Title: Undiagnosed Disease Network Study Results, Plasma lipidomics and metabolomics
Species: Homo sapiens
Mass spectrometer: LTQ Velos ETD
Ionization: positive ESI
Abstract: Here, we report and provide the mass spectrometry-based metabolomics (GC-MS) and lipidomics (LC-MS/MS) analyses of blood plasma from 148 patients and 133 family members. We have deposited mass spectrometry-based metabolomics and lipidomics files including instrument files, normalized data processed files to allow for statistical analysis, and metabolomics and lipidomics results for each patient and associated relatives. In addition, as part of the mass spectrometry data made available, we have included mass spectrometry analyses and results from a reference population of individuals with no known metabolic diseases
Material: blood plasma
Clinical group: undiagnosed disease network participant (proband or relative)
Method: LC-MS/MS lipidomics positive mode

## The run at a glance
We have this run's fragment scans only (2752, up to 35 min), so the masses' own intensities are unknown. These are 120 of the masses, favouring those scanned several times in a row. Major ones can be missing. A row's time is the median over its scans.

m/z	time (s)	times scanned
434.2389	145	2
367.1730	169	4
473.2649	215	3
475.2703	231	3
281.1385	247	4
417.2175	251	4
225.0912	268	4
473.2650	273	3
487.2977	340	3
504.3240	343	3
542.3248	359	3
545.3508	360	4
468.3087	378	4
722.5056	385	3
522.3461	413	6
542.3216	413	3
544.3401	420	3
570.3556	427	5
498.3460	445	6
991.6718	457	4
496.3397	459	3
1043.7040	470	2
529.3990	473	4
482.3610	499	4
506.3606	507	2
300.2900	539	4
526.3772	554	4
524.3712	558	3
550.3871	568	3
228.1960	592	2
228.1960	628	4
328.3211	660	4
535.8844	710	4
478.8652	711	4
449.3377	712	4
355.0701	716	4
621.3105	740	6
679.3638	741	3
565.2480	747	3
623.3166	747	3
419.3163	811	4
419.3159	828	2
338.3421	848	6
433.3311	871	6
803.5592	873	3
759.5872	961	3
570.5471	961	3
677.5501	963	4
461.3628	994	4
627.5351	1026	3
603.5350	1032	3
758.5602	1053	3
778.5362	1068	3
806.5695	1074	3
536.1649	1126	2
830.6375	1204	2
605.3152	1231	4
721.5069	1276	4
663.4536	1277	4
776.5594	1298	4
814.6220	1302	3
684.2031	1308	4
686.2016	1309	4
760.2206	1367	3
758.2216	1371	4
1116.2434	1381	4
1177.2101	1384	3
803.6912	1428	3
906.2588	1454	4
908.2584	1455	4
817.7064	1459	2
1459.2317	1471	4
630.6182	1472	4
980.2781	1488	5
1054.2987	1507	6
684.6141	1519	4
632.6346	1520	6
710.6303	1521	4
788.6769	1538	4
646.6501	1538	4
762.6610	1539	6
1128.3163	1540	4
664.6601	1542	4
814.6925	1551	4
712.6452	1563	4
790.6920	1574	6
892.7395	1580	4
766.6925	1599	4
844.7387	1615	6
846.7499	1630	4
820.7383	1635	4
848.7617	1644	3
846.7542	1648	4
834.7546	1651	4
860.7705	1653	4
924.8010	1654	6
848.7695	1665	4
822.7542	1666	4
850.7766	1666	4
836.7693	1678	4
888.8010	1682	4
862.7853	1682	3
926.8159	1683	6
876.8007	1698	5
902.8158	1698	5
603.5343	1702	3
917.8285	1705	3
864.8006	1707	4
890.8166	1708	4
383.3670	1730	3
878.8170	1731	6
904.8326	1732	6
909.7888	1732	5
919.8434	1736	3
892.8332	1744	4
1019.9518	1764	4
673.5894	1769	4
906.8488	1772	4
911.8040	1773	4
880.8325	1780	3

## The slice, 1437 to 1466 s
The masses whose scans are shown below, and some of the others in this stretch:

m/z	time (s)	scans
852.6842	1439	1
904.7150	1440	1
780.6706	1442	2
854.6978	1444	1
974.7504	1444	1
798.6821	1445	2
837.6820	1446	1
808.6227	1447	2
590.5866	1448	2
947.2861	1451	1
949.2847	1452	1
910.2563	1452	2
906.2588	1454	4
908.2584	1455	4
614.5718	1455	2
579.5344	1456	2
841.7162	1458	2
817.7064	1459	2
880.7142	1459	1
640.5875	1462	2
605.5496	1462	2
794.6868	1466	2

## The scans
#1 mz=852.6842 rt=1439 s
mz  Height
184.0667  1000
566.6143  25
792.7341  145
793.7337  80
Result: Best ion formula, uncertain: C50H95NO7P+. This scan alone may not settle the call. Much of the strong signal is not assigned to this ion.

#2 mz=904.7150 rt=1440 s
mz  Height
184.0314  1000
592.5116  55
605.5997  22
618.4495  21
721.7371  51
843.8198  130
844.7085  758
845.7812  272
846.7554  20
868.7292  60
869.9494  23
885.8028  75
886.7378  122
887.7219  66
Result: Probably PC O-46:6, C54H98NO7P, as [M+H]+. This scan alone may not settle the call. (p = 0.71).
Peak formulas, by exact mass:
592.5116 C40H66NO2+
844.7085 C53H97O5P+•

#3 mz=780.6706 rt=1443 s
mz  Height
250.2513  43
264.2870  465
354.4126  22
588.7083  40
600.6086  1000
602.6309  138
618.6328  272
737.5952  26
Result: Probably HexCer 41:1;O2, C47H91NO8, as [M+H-H2O]+. (p = 0.71).
Peak formulas, by exact mass:
600.6086 C41H78NO+

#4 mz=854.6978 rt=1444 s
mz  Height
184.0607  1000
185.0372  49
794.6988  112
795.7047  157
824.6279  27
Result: Probably PC O-42:3, C50H96NO7P, as [M+H]+. This scan alone may not settle the call. (p = 0.75).
Peak formulas, by exact mass:
184.0607 C8H10NO4+
185.0372 C8H10O3P+

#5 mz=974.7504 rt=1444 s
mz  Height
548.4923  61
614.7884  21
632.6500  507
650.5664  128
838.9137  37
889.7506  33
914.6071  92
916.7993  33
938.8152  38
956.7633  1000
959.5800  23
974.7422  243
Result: Best ion formula, uncertain: C54H104NO13+. This scan alone may not settle the call. Much of the strong signal is not assigned to this ion.

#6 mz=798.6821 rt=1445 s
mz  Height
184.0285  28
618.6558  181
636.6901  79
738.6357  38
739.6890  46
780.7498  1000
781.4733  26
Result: Composition C47H92NO8+; not identified further. This scan alone may not settle the call. Much of the strong signal is not assigned to this ion.

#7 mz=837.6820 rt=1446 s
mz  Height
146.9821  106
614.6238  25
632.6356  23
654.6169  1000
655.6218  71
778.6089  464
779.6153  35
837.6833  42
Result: Probably SM 42:1;O2, C47H95N2O6P, as [M+Na]+. (p = 0.83).
Peak formulas, by exact mass:
146.9821 C2H5NaO4P+
778.6089 C44H86NNaO6P+
837.6833 precursor

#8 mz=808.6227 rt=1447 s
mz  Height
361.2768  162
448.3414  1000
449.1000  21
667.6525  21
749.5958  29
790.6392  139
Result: Composition C47H87NO7P+; not identified further. (p = 0.97). Likely class: Glycerophospholipids. This scan alone may not settle the call.
Peak formulas, by exact mass:
361.2768 C26H35N+•
448.3414 C27H46NO4+

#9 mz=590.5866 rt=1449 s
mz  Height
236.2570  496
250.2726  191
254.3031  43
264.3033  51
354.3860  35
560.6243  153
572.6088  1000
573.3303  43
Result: Composition C39H76NO2+; not identified further. This scan alone may not settle the call. Much of the strong signal is not assigned to this ion.

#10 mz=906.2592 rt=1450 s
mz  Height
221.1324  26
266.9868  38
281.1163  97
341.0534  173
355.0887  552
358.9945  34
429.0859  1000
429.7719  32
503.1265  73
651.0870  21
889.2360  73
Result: Reads as siloxane background ion. (p = 0.95)

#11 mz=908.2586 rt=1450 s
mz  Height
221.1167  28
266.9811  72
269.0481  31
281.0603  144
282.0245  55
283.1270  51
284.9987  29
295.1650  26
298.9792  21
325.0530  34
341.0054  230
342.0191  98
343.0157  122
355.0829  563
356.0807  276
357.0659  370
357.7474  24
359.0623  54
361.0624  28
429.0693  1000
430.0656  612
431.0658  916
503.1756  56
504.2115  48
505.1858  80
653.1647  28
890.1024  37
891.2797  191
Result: Reads as siloxane background ion. This scan alone may not settle the call. (p = 0.93)

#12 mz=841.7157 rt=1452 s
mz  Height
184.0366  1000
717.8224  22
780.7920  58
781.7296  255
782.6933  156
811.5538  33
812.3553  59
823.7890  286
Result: Probably SM 44:2;O2, C49H97N2O6P, as [M+H]+. This scan alone may not settle the call. (p = 0.75).
Peak formulas, by exact mass:
184.0366 C4H11NO5P+

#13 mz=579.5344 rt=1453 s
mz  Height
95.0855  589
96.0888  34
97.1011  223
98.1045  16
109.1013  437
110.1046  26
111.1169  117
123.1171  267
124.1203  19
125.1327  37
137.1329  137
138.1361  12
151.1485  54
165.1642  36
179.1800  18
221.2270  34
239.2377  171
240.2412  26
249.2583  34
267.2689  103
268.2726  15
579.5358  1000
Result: Best ion formula, uncertain: C37H71O4+.
Peak formulas, by exact mass:
95.0855 C7H11+
97.1011 C7H13+
109.1013 C8H13+
111.1169 C8H15+
123.1171 C9H15+
125.1327 C9H17+
137.1329 C10H17+
151.1485 C11H19+
165.1642 C12H21+
221.2270 C16H29+
239.2377 C16H31O+
249.2583 C18H33+
267.2689 C18H35O+
579.5358 precursor

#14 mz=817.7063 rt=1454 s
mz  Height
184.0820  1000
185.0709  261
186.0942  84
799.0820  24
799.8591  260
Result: Best ion formula, uncertain: C47H96N2O6P+. What was isolated is the M+2 isotope of that ion.

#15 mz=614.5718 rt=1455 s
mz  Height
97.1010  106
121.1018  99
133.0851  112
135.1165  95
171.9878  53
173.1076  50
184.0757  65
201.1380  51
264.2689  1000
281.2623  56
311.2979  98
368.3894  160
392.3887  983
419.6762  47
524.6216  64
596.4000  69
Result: Best ion formula, uncertain: C37H76NO5+. (p = 0.57).
Peak formulas, by exact mass:
97.1010 C7H13+
121.1018 C9H13+
135.1165 C10H15+
264.2689 C18H34N+
368.3894 C24H50NO+

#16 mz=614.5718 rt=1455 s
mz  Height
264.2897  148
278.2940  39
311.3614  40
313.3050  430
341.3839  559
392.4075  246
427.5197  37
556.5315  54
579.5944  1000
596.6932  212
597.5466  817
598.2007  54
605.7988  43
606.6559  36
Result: Best ion formula, uncertain: C37H76NO5+.

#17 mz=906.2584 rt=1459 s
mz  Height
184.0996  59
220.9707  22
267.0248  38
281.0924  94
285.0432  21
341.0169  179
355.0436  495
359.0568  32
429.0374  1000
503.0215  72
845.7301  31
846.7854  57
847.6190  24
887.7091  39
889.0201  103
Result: Reads as siloxane background ion. This scan alone may not settle the call. (p = 0.93)

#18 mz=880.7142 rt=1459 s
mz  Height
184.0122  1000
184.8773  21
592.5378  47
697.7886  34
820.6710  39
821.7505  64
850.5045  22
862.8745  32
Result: Composition C52H99NO7P+; not identified further. This scan alone may not settle the call.

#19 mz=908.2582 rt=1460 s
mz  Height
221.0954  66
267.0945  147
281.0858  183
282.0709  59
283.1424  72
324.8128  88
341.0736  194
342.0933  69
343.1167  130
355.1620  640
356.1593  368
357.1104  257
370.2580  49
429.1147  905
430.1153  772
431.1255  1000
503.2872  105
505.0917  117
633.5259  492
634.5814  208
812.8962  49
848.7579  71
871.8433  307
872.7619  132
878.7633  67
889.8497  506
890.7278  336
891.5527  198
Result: Reads as siloxane background ion. This scan alone may not settle the call. (p = 0.93)

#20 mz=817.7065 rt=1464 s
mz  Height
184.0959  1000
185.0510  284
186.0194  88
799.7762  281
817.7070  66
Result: Best ion formula, uncertain: C47H96N2O6P+. What was isolated is the M+2 isotope of that ion.

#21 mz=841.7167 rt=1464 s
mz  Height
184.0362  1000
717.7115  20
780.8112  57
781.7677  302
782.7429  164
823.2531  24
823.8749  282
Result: Probably SM 44:2;O2, C49H97N2O6P, as [M+H]+. This scan alone may not settle the call. (p = 0.79).
Peak formulas, by exact mass:
184.0362 C4H11NO5P+

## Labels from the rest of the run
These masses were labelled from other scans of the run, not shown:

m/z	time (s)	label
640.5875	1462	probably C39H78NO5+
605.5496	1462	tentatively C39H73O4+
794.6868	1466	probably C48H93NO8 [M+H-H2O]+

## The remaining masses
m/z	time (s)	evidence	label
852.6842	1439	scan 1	tentatively C50H95NO7P+ (the spectrum may be mixed)
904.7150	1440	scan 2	likely PC O-46:6, C54H98NO7P [M+H]+
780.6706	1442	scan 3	likely HexCer 41:1;O2, C47H91NO8 [M+H-H2O]+
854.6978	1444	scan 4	likely PC O-42:3, C50H96NO7P [M+H]+
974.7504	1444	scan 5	tentatively C54H104NO13+ (the spectrum may be mixed)
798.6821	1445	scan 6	probably C47H92NO8+ (the spectrum may be mixed)
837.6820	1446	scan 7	likely SM 42:1;O2, C47H95N2O6P [M+Na]+
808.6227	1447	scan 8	probably C47H87NO7P+
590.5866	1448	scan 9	probably C39H76NO2+ (the spectrum may be mixed)
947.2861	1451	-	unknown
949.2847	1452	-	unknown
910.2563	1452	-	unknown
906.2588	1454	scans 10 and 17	probably a siloxane background ion
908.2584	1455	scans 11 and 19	probably a siloxane background ion
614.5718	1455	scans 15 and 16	tentatively C37H76NO5+
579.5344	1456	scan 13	tentatively C37H71O4+
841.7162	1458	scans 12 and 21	likely SM 44:2;O2, C49H97N2O6P [M+H]+
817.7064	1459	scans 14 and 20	perhaps an isotope peak of C47H96N2O6P+
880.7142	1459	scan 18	probably C52H99NO7P+